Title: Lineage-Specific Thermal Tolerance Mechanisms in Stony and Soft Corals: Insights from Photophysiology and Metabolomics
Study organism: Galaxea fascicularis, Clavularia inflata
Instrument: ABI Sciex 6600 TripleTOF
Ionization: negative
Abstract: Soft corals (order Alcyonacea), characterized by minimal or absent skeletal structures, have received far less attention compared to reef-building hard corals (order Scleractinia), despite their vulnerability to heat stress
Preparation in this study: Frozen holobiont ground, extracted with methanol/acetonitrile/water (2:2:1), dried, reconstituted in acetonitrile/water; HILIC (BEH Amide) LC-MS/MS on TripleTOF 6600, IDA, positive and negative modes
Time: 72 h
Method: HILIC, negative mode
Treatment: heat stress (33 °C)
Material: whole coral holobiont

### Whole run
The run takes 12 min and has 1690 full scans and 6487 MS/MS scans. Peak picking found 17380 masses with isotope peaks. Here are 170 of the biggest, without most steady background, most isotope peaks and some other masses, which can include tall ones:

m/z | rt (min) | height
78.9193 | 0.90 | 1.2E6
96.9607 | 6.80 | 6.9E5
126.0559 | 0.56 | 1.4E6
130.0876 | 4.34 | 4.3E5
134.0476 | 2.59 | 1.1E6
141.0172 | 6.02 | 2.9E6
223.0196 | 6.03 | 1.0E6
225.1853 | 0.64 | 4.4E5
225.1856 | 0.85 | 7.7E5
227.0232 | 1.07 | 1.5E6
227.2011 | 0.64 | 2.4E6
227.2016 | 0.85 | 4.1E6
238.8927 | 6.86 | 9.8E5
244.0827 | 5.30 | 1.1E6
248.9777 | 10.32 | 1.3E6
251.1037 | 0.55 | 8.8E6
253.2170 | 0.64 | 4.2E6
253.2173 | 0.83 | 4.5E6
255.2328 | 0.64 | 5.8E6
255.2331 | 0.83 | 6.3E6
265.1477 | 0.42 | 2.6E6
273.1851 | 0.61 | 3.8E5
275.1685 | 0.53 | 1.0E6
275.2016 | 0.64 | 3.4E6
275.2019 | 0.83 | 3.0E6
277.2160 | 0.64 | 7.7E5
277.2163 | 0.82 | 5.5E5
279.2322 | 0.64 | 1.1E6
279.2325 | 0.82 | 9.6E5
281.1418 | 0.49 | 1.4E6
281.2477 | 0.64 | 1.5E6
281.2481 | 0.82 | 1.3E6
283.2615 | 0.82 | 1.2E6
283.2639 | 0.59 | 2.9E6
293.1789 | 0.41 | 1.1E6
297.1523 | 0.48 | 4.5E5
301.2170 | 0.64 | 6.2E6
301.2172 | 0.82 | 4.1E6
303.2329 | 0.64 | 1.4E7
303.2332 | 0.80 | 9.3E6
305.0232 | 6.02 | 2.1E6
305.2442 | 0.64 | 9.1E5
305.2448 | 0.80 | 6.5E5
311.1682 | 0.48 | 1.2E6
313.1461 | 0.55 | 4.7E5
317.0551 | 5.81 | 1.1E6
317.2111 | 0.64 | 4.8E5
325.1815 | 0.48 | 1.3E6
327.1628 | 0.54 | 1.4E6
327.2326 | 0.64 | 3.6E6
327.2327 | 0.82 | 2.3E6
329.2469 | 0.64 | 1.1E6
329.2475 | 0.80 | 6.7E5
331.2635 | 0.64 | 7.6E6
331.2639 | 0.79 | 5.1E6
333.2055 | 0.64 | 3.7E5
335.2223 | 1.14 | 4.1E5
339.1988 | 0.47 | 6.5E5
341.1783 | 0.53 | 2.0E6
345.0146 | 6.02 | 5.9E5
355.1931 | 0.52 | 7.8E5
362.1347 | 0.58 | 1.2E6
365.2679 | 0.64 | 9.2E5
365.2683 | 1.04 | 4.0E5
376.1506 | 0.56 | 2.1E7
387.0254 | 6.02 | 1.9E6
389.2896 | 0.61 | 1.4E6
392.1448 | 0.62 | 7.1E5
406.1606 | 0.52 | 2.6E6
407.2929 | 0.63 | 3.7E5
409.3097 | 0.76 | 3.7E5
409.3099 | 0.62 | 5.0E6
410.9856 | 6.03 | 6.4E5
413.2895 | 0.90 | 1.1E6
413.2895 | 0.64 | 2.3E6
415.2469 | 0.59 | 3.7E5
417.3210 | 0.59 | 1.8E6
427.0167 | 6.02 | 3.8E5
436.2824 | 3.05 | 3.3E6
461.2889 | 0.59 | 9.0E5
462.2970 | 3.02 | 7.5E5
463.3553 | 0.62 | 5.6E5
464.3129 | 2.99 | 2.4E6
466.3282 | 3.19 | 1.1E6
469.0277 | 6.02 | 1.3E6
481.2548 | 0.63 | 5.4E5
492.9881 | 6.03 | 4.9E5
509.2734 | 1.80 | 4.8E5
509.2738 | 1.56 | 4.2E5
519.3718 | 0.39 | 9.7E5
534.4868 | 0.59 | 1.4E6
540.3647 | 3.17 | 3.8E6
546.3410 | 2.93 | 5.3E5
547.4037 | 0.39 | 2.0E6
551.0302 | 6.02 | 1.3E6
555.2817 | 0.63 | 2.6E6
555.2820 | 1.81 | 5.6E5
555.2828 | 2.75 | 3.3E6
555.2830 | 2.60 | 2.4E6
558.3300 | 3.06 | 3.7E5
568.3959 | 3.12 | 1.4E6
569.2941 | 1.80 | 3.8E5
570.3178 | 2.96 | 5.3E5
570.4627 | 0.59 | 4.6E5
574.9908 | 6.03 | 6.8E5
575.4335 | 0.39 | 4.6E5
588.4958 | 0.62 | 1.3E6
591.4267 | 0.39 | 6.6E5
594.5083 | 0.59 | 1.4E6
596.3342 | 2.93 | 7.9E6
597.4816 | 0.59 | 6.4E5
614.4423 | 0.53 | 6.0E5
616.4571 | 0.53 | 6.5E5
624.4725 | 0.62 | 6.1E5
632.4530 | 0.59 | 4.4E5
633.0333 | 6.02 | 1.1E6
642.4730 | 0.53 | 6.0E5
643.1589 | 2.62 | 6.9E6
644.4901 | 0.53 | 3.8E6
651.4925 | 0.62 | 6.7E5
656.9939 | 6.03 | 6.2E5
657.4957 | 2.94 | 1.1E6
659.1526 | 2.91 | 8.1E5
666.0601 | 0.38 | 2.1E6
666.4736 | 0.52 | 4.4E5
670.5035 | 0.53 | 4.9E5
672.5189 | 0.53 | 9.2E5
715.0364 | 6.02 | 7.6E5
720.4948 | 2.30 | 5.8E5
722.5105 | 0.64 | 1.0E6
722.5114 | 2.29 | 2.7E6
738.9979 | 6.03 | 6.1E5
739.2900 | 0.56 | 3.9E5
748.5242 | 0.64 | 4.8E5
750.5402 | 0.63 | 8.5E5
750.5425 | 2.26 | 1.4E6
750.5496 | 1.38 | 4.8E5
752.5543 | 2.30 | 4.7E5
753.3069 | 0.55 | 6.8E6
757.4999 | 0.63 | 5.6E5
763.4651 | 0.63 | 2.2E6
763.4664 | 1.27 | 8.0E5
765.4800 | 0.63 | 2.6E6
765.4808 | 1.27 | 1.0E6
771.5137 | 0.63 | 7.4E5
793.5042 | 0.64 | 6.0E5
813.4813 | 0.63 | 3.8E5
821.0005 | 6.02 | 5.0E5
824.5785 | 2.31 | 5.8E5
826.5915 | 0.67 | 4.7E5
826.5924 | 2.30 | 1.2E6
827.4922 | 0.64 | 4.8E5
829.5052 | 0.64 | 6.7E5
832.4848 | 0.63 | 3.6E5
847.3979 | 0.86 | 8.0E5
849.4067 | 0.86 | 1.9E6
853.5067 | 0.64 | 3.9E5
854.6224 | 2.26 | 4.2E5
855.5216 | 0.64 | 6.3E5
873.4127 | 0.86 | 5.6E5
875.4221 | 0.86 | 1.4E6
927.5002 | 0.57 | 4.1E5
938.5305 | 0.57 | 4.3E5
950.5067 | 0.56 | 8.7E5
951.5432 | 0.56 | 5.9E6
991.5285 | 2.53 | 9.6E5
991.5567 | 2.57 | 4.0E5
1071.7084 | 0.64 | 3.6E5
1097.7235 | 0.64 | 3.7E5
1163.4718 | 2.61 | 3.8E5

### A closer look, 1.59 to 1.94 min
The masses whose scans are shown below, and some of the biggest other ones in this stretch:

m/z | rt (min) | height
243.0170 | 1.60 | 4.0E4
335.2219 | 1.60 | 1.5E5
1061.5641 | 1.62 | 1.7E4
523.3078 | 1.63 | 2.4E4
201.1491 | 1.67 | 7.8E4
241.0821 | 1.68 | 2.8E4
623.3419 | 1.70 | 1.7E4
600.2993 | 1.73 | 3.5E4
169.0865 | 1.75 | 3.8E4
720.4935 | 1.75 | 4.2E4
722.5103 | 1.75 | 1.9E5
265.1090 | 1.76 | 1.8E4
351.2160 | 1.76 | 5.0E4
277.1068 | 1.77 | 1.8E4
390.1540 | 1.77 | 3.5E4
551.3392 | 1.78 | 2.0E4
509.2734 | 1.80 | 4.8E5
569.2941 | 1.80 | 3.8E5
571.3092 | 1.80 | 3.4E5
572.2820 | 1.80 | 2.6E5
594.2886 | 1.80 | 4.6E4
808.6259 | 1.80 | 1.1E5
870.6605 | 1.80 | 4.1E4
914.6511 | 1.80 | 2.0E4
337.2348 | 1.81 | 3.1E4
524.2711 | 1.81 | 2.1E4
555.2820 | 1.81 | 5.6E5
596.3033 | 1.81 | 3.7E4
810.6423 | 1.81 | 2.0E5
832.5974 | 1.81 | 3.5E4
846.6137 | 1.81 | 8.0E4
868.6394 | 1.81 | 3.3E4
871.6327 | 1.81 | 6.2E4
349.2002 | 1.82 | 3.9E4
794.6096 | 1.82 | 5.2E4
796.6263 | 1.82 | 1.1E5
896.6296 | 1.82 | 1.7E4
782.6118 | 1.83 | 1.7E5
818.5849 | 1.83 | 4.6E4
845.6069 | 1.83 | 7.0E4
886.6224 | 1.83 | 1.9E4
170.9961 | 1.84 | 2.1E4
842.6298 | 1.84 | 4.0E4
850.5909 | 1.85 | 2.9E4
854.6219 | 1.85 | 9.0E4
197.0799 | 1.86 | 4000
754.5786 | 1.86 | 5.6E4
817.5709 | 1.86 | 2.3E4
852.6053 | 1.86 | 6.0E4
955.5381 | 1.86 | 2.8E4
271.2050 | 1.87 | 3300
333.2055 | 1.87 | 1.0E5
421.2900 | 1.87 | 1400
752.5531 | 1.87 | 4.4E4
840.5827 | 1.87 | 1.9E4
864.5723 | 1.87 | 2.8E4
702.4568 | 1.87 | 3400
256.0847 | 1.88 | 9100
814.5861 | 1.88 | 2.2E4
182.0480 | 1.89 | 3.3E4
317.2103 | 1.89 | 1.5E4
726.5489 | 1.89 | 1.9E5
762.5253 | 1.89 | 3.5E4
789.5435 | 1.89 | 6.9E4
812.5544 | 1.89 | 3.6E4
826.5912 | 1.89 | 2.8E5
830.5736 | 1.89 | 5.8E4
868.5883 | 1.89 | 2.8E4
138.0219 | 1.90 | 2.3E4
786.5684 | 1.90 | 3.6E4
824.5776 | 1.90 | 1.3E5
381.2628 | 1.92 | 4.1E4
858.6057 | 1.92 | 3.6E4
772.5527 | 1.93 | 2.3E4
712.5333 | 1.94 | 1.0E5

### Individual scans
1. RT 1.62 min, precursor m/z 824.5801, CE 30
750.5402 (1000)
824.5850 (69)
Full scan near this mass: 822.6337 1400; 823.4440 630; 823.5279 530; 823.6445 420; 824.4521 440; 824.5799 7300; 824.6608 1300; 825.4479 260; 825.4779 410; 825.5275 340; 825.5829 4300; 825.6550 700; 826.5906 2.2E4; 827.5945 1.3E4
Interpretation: Composition C46H83NO9P-; not identified further. (p = 0.99).
Peak formulas, by exact mass:
- 824.5850: C46H83NO9P- precursor
- 750.5402: C43H77NO7P- (C3H6O2 lost)

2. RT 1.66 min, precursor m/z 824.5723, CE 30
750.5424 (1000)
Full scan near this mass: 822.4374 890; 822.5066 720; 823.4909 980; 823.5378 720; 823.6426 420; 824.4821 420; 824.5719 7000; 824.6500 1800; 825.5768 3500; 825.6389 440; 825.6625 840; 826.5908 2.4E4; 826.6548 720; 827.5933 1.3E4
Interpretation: Composition C46H83NO9P-; not identified further. (p = 0.99) Class: Glycerophospholipids.

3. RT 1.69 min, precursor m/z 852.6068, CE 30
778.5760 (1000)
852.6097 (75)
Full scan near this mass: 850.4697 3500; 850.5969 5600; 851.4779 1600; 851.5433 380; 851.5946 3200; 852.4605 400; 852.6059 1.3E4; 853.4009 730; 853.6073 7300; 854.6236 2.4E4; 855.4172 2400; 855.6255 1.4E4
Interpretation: Probably PC O-38:5, C46H84NO7P, as [M+CH3COO]-. (p = 0.78)

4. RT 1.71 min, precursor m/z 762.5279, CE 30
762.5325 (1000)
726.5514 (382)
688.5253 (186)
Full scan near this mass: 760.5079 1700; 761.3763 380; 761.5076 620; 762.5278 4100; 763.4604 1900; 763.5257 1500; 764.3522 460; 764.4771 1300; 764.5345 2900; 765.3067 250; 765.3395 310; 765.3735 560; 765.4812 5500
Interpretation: Probably HexCer 35:2;O3, C41H77NO9, as [M+Cl]-. Another ion of the same compound would help confirm this. (p = 0.84).
Peak formulas, by exact mass:
- 762.5325: C41H77ClNO9- precursor
- 726.5514: C41H76NO9- (HCl lost)
- 688.5253: C39H75ClNO6- (C2H2O3 lost)

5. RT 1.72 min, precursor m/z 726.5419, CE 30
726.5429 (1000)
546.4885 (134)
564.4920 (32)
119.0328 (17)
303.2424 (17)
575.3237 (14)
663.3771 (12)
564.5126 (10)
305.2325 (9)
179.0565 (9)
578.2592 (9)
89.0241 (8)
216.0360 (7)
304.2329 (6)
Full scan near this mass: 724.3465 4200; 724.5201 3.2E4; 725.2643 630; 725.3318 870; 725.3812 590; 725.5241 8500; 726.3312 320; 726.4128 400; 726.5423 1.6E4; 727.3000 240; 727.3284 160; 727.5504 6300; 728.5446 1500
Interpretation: Comes out with scan 4, and the two masses fit one molecule, C41H77NO9, as [M+Cl]- there and [M-H]- here. That would make the ion C41H76NO9-.
Peak formulas, by exact mass:
- 726.5429: C41H76NO9- precursor
- 564.5126: C39H66NO-
- 546.4885: C35H64NO3- (C6H12O6 lost)
- 305.2325: C16H33O5-
- 216.0360: C4H10NO9-
- 179.0565: C6H11O6-
- 89.0241: C3H5O3-

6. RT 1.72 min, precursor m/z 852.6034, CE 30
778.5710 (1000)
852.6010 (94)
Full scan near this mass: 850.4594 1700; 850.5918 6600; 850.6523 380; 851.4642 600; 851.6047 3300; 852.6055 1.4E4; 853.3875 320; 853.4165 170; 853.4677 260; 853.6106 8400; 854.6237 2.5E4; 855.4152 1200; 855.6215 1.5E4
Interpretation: Best ion formula, uncertain: C48H87NO9P-. This scan alone may not settle the call. (p = 0.87).
Peak formulas, by exact mass:
- 852.6010: C48H87NO9P- precursor
- 778.5710: C45H81NO7P- (C3H6O2 lost)

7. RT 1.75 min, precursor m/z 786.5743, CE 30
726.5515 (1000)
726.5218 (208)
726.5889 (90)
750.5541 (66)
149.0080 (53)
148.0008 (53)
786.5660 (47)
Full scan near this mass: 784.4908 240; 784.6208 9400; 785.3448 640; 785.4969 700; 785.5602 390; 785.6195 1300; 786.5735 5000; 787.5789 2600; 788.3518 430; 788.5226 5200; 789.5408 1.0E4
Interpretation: Elutes with scan 4, and the two masses fit one molecule, C41H77NO9, as [M+Cl]- there and [M+CH3COO]- here. The ion is then C43H80NO11-.
Peak formulas, by exact mass:
- 786.5660: C43H80NO11- precursor
- 750.5541: C43H76NO9- (2 H2O lost)
- 726.5515: C41H76NO9- (C2H4O2 lost)
- 726.5218: C40H72NO10- (C3H8O lost)
- 149.0080: C4H5O6-

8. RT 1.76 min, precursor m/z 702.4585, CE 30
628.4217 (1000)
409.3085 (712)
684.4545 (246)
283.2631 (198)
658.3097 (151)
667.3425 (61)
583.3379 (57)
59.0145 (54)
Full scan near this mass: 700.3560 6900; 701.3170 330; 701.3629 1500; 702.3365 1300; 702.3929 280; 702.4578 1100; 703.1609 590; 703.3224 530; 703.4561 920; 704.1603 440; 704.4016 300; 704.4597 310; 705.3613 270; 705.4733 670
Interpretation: Best ion formula, uncertain: C40H64NO9-. (p = 0.72) The spectrum may be mixed.
Ranked candidates for C38H61NO7 [M+CH3COO]-:
- CCC=CCC=CCC=CCC=CCC=CCC=CCC=CCCCCCC(=O)OCC(O)COC(OCC[N+](C)(C)C)C(=O)[O-] (48%)
- other (52%)
Peak formulas, by exact mass:
- 684.4545: C40H62NO8- (H2O lost)
- 628.4217: C37H58NO7- (C3H6O2 lost)
- 409.3085: C28H41O2-
- 283.2631: C18H35O2-
- 59.0145: C2H3O2-

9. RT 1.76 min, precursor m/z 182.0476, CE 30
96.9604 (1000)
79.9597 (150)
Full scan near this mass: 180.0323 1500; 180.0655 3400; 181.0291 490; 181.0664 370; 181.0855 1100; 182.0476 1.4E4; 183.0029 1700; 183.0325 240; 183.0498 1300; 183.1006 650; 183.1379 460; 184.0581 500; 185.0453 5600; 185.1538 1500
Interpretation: Best ion formula, uncertain: C5H12NO4S-. (p = 0.68).
Peak formulas, by exact mass:
- 96.9604: HO4S- (C5H11N lost)

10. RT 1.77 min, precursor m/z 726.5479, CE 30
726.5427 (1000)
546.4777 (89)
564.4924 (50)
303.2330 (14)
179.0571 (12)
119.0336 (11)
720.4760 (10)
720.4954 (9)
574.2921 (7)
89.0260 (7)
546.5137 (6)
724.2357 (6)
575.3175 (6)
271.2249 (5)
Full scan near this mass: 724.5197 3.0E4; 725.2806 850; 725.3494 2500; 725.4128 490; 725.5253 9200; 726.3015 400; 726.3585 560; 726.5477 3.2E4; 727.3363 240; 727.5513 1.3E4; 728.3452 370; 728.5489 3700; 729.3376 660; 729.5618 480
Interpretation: Appears at about the same time as scan 4, and the two masses fit one molecule, C41H77NO9, as [M+Cl]- there and [M-H]- here. Probably HexCer 35:2;O3, C41H77NO9, as [M-H]-. (p = 0.89).
Peak formulas, by exact mass:
- 726.5427: C41H76NO9- precursor
- 546.5137: C32H68NO5- (C9H8O4 lost)
- 546.4777: C31H64NO6- (C10H12O3 lost)
- 303.2330: C20H31O2-
- 271.2249: C16H31O3-
- 179.0571: C6H11O6-
- 119.0336: C4H7O4-
- 89.0260: C3H5O3-

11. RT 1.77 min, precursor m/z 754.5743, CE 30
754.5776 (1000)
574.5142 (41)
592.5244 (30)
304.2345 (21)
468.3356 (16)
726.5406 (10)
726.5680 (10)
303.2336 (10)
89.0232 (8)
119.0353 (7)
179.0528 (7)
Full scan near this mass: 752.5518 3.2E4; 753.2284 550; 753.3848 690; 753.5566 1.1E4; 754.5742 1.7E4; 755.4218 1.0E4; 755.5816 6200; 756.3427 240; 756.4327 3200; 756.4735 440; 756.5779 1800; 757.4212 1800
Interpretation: Probably HexCer 37:2;O3, C43H81NO9, as [M-H]-. (p = 0.87).
Peak formulas, by exact mass:
- 754.5776: C43H80NO9- precursor
- 592.5244: C37H70NO4- (C6H10O5 lost)
- 574.5142: C37H68NO3- (C6H12O6 lost)
- 468.3356: C26H46NO6-
- 303.2336: C20H31O2-
- 119.0353: C4H7O4-
- 89.0232: C3H5O3-

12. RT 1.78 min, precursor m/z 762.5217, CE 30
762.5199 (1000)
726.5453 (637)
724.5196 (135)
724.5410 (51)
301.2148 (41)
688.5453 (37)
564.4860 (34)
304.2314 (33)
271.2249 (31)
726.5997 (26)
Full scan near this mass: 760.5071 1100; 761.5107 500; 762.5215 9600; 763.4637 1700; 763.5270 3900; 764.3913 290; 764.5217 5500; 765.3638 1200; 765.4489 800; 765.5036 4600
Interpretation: Tentatively the lipid HexCer 35:2;O3 (C41H77NO9, [M+Cl]-). Another ion of the same compound would help confirm this. (p = 0.52).
Peak formulas, by exact mass:
- 762.5199: C41H77ClNO9- precursor
- 726.5453: C41H76NO9- (HCl lost)
- 724.5196: C38H75ClNO9- (C3H2 lost)
- 301.2148: C20H29O2-
- 271.2249: C16H31O3-

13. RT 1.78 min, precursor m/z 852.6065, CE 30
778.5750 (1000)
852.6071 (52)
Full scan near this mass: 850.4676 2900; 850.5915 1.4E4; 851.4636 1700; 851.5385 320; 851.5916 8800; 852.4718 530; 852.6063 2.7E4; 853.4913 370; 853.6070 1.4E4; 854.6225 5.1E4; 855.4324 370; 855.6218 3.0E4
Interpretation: Best ion formula, uncertain: C48H87NO9P-. (p = 0.78)

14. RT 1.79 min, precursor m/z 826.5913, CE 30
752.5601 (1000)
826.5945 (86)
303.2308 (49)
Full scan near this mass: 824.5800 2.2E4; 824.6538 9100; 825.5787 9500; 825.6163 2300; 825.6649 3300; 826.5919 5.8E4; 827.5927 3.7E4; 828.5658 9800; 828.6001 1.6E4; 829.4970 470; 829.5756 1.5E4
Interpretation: Composition C46H85NO9P-; not identified further. (p = 0.92). Class: Glycerophospholipids.
Peak formulas, by exact mass:
- 826.5945: C46H85NO9P- precursor
- 303.2308: C20H31O2-

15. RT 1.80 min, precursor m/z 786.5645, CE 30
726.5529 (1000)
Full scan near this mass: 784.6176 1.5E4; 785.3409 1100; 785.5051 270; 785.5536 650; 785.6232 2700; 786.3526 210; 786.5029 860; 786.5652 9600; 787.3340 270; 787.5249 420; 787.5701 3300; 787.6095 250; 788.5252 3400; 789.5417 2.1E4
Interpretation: Comes out with scan 4, and together they fit one molecule, C41H77NO9, as [M+Cl]- there and [M+CH3COO]- here. From this scan alone: Probably HexCer 36:2;O3, C42H79NO9, as [M+HCOO]-. This scan alone may not settle the call. (p = 0.77).
Peak formulas, by exact mass:
- 726.5529: C41H76NO9- (C2H4O2 lost)

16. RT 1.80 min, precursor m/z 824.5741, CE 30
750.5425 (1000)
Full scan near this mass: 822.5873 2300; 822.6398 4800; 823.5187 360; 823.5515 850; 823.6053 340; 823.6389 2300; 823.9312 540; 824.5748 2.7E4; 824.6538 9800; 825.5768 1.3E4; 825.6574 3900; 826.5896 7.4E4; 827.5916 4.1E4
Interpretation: Composition C46H83NO9P-; not identified further. (p = 0.99) Class: Glycerophospholipids.

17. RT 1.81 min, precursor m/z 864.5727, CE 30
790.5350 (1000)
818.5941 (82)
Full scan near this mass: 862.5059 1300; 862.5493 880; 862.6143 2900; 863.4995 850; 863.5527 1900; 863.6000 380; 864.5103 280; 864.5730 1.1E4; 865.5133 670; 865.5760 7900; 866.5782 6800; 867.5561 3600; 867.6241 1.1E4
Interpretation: Probably PC 38:6, C46H80NO8P, as [M+CH3COO]-. (p = 0.83).
Peak formulas, by exact mass:
- 790.5350: C45H77NO8P- (C3H6O2 lost)

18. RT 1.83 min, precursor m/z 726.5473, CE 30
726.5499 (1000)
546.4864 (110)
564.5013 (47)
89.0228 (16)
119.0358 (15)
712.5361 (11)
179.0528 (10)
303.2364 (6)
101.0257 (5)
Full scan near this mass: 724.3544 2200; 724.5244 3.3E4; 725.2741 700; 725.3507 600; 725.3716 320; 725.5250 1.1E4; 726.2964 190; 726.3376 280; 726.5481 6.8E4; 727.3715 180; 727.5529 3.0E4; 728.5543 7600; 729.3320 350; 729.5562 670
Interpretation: Elutes with scan 4, and the two masses fit one molecule, C41H77NO9, as [M+Cl]- there and [M-H]- here. That would make the ion C41H76NO9-.
Peak formulas, by exact mass:
- 726.5499: C41H76NO9- precursor
- 712.5361: C40H74NO9- (CH2 lost)
- 564.5013: C35H66NO4- (C6H10O5 lost)
- 546.4864: C35H64NO3- (C6H12O6 lost)
- 119.0358: C4H7O4-
- 101.0257: C4H5O3-
- 89.0228: C3H5O3-

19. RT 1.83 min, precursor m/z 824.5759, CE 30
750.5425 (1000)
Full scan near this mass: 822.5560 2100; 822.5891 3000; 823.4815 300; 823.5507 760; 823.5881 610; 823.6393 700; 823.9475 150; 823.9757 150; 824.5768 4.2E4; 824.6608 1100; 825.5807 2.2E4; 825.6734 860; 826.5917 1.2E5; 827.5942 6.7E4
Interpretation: Composition C46H83NO9P-; not identified further. (p = 0.99)

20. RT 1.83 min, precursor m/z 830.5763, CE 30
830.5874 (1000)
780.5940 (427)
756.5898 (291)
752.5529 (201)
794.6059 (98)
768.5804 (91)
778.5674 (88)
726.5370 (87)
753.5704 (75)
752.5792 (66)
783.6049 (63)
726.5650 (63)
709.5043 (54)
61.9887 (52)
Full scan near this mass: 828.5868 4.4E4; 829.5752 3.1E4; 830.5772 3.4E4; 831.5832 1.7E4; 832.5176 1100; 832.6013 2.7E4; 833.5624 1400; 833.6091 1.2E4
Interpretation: Neutral losses: HCl to 794.6059.

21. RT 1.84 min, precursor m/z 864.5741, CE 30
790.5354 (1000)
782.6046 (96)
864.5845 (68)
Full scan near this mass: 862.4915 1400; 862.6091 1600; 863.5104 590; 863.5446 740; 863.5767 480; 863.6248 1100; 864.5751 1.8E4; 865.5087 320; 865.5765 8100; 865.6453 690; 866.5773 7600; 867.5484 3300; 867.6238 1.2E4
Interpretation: Probably PC 38:6, C46H80NO8P, as [M+CH3COO]-. (p = 0.83).
Peak formulas, by exact mass:
- 864.5845: C48H83NO10P- precursor
- 790.5354: C45H77NO8P- (C3H6O2 lost)

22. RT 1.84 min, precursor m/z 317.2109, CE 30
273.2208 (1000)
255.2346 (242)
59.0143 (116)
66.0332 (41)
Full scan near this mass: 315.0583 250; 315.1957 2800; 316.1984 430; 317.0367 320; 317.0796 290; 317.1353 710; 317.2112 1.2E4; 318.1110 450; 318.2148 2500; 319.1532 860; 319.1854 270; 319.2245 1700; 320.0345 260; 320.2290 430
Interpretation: Composition C20H29O3-; not identified further. May be an in-source fragment. (p = 0.93).
Peak formulas, by exact mass:
- 273.2208: C19H29O- (CO2 lost)
- 59.0143: C2H3O2-

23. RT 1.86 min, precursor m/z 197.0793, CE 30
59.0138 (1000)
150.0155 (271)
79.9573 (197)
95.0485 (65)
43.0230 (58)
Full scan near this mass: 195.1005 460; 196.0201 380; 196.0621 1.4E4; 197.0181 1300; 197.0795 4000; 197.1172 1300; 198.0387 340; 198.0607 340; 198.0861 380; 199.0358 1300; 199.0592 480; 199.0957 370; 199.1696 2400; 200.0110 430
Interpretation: Best ion formula, uncertain: C10H13O4-. This scan alone may not settle the call. (p = 0.83).
Peak formulas, by exact mass:
- 95.0485: C6H7O- (C4H6O3 lost)
- 59.0138: C2H3O2- (C8H10O2 lost)

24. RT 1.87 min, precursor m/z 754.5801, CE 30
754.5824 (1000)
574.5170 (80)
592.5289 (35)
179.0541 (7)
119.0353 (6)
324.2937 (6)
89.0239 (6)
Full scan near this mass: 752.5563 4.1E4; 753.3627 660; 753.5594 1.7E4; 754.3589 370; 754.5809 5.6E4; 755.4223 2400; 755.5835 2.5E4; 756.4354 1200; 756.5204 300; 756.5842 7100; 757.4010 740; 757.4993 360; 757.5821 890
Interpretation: C43H80NO9-; most likely C43H81NO9 as [M-H]-. No structure assigned. (p = 0.99). Class: Sphingolipids.
Peak formulas, by exact mass:
- 754.5824: C43H80NO9- precursor
- 592.5289: C37H70NO4- (C6H10O5 lost)
- 574.5170: C37H68NO3- (C6H12O6 lost)
- 324.2937: C20H38NO2-
- 179.0541: C6H11O6-
- 119.0353: C4H7O4-
- 89.0239: C3H5O3-

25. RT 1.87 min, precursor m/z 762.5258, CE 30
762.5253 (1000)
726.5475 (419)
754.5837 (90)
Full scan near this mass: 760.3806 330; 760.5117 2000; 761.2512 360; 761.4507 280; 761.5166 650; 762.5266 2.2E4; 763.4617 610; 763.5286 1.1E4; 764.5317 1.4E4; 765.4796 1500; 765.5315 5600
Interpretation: Lipid HexCer 35:2;O3 (C41H77NO9, [M+Cl]-); chains and positions are not fixed. Another ion of the same compound would help confirm this. (p = 0.90).
Peak formulas, by exact mass:
- 762.5253: C41H77ClNO9- precursor
- 726.5475: C41H76NO9- (HCl lost)

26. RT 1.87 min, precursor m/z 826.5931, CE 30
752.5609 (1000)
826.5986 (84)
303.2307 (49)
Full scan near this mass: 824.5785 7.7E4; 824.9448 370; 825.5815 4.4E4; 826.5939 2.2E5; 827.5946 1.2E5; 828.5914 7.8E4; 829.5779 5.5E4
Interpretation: Lipid PC O-36:4 (C44H82NO7P, [M+CH3COO]-); chains and positions are not fixed. (p = 0.93).
Peak formulas, by exact mass:
- 826.5986: C46H85NO9P- precursor
- 303.2307: C20H31O2-

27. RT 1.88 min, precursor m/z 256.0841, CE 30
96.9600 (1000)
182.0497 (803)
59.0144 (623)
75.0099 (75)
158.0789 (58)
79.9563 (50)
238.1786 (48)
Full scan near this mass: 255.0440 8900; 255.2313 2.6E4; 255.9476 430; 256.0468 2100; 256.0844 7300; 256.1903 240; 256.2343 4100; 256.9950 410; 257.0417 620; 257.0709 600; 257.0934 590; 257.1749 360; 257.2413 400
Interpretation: By mass alone: 75.0099 C2H3O3-, 59.0144 C2H3O2-. Tentative formulas, best first: C8H18NO6S- 0.35.

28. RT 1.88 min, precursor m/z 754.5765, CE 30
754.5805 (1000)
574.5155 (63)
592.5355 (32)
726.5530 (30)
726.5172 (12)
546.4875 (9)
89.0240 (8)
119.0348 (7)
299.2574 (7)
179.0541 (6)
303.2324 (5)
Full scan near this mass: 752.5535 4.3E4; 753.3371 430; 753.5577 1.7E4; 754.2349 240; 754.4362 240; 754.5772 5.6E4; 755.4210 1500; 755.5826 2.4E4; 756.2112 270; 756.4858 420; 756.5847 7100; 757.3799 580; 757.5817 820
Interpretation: Probably HexCer 37:2;O3, C43H81NO9, as [M-H]-. (p = 0.89).
Peak formulas, by exact mass:
- 754.5805: C43H80NO9- precursor
- 726.5530: C41H76NO9- (C2H4 lost)
- 592.5355: C37H70NO4- (C6H10O5 lost)
- 574.5155: C37H68NO3- (C6H12O6 lost)
- 546.4875: C35H64NO3-
- 303.2324: C20H31O2-
- 299.2574: C18H35O3-
- 179.0541: C6H11O6-
- 119.0348: C4H7O4-
- 89.0240: C3H5O3-

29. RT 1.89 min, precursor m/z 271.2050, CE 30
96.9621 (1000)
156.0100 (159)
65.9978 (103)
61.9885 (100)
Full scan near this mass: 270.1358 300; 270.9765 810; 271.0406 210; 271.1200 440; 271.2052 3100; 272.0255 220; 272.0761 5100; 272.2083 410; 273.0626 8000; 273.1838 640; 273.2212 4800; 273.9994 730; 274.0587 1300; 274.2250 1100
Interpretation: Best ion formula, uncertain: C19H27O-. May be an in-source fragment. Some main peaks are unassigned, so the spectrum may be mixed.

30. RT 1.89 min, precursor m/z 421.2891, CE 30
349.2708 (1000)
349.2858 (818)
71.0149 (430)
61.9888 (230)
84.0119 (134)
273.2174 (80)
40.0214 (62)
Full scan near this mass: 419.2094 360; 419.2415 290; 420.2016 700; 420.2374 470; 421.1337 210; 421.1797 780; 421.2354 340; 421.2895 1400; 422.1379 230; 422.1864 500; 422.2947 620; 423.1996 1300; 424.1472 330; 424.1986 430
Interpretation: By mass alone: 71.0149 C3H3O2-. Tentative formulas, best first: C20H41N2O7- 0.27. The spectrum may be mixed.

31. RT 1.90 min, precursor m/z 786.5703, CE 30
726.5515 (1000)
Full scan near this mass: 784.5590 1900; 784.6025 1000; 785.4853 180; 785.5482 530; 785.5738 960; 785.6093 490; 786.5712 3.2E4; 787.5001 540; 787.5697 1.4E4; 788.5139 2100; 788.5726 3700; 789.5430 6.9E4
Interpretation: Comes out with scan 4, and the two masses fit one molecule, C41H77NO9, as [M+Cl]- there and [M+CH3COO]- here. So this ion is probably C43H80NO11-.
Peak formulas, by exact mass:
- 726.5515: C41H76NO9- (C2H4O2 lost)

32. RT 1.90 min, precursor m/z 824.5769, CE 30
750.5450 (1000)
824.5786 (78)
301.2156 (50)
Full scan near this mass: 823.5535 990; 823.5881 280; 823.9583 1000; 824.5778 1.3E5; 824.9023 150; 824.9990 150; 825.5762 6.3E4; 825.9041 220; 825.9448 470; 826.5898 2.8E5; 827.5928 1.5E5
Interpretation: Tentatively the lipid PC O-36:5 (C44H80NO7P, [M+CH3COO]-). (p = 0.57).
Peak formulas, by exact mass:
- 824.5786: C46H83NO9P- precursor
- 301.2156: C20H29O2-

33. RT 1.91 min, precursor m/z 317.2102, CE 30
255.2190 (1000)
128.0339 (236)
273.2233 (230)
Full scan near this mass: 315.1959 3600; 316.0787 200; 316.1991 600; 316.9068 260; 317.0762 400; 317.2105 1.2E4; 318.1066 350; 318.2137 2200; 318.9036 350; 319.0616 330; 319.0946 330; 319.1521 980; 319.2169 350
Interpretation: Best ion formula, uncertain: C20H29O3-. This scan alone may not settle the call. Some main peaks are unassigned, so the spectrum may be mixed.

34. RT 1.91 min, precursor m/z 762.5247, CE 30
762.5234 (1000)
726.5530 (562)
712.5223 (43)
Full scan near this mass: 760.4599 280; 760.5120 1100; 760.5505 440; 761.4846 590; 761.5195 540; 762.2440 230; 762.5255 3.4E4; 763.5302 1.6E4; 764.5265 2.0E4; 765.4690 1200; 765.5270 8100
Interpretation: Probably HexCer 35:2;O3, C41H77NO9, as [M+Cl]-. Another ion of the same compound would help confirm this. (p = 0.87).
Peak formulas, by exact mass:
- 762.5234: C41H77ClNO9- precursor
- 726.5530: C41H76NO9- (HCl lost)

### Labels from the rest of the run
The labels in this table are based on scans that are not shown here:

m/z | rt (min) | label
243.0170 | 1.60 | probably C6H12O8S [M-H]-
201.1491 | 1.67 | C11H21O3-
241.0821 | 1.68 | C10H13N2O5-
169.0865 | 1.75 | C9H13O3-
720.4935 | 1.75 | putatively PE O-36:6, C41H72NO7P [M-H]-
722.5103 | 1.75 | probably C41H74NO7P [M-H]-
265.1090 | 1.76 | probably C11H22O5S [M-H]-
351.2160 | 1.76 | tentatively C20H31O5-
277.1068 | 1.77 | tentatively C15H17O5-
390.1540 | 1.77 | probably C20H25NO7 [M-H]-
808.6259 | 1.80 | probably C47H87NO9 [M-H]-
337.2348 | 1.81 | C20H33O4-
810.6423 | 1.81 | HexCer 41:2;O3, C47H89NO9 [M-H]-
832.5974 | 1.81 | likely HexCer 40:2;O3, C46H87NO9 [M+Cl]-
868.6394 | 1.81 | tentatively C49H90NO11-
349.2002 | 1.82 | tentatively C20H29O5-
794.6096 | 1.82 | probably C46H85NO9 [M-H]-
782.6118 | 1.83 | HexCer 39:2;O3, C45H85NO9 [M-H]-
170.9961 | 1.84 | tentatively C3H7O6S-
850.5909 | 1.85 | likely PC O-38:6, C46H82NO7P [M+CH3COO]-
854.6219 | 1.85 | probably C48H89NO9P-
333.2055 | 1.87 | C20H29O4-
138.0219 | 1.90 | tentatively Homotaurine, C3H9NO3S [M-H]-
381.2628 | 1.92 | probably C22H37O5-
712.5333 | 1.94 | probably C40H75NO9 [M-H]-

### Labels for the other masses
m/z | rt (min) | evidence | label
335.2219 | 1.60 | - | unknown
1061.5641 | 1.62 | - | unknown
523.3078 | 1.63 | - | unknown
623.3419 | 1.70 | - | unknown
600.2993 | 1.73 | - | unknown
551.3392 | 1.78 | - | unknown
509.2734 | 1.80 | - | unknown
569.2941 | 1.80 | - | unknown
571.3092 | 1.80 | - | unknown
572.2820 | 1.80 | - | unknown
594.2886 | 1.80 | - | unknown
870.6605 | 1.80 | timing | probably [M+CH3COO]- of the molecule that gives 810.6423 (HexCer 41:2;O3)
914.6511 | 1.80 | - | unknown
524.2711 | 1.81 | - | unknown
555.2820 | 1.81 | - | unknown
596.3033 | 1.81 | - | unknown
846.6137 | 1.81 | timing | probably [M+Cl]- of the molecule that gives 810.6423 (HexCer 41:2;O3)
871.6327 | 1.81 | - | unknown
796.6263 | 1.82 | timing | probably [M-H]- of the molecule that gives 832.5974 (likely HexCer 40:2;O3)
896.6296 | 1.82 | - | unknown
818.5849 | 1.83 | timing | probably [M+Cl]- of the molecule that gives 782.6118 (HexCer 39:2;O3)
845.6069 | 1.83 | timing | probably [M+NO3]- of the molecule that gives 782.6118 (HexCer 39:2;O3)
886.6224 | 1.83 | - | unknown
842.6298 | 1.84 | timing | probably [M+CH3COO]- of the molecule that gives 782.6118 (HexCer 39:2;O3)
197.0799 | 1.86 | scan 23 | tentatively C10H13O4-
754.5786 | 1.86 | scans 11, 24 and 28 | likely HexCer 37:2;O3, C43H81NO9 [M-H]-
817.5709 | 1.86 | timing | probably [M+NO3]- of the molecule that gives 754.5786 (likely HexCer 37:2;O3)
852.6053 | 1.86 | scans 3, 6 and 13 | likely PC O-38:5, C46H84NO7P [M+CH3COO]-
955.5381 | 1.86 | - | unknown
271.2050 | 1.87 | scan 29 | tentatively C19H27O- (the spectrum may be mixed)
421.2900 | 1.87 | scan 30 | unknown
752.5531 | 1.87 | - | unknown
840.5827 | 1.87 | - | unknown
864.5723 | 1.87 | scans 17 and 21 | likely PC 38:6, C46H80NO8P [M+CH3COO]-
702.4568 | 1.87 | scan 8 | tentatively C40H64NO9- (the spectrum may be mixed)
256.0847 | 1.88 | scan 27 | unknown
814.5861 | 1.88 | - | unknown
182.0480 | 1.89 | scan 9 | tentatively C5H12NO4S-
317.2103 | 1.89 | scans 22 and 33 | C20H29O3-
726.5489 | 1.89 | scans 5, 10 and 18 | likely HexCer 35:2;O3, C41H77NO9 [M-H]-
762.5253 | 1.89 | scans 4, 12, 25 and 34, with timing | probably [M+Cl]- of the molecule that gives 726.5489 (likely HexCer 35:2;O3)
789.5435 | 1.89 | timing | probably [M+NO3]- of the molecule that gives 726.5489 (likely HexCer 35:2;O3)
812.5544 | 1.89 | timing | probably [M+Na-2H]- of the molecule that gives 850.5909 (likely PC O-38:6)
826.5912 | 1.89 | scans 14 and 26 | PC O-36:4, C44H82NO7P [M+CH3COO]-
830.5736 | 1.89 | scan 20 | unknown
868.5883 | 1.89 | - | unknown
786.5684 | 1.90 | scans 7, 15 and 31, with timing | likely HexCer 36:2;O3, C42H79NO9 [M+HCOO]-, though it may just be [M+CH3COO]- of the molecule that gives 726.5489 (likely HexCer 35:2;O3)
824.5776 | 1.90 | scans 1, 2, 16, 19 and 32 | tentatively PC O-36:5, C44H80NO7P [M+CH3COO]-
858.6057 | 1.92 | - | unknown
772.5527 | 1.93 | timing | probably [M+CH3COO]- of the molecule that gives 712.5333 (C40H75NO9)

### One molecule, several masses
- At 1.81 min, 3 masses probably come from one molecule, HexCer 41:2;O3 (C47H89NO9): 810.6423 [M-H]-, 870.6605 [M+CH3COO]- and 846.6137 [M+Cl]-.
- At 1.81 min, 2 masses probably come from one molecule, likely HexCer 40:2;O3 (C46H87NO9): 832.5974 [M+Cl]- and 796.6263 [M-H]-.
- At 1.83 min, 4 masses probably come from one molecule, HexCer 39:2;O3 (C45H85NO9): 782.6118 [M-H]-, 842.6298 [M+CH3COO]-, 818.5849 [M+Cl]- and 845.6069 [M+NO3]-.
- At 1.85 min, 2 masses probably come from one molecule, likely PC O-38:6 (C46H82NO7P): 850.5909 [M+CH3COO]- and 812.5544 [M+Na-2H]-.
- At 1.86 min, 2 masses probably come from one molecule, likely HexCer 37:2;O3 (C43H81NO9): 754.5786 [M-H]- and 817.5709 [M+NO3]-.
- At 1.89 min, 3 masses probably come from one molecule, likely HexCer 35:2;O3 (C41H77NO9): 726.5489 [M-H]-, 762.5253 [M+Cl]- and 789.5435 [M+NO3]-.
- At 1.94 min, 2 masses probably come from one molecule, C40H75NO9: 712.5333 [M-H]- and 772.5527 [M+CH3COO]-.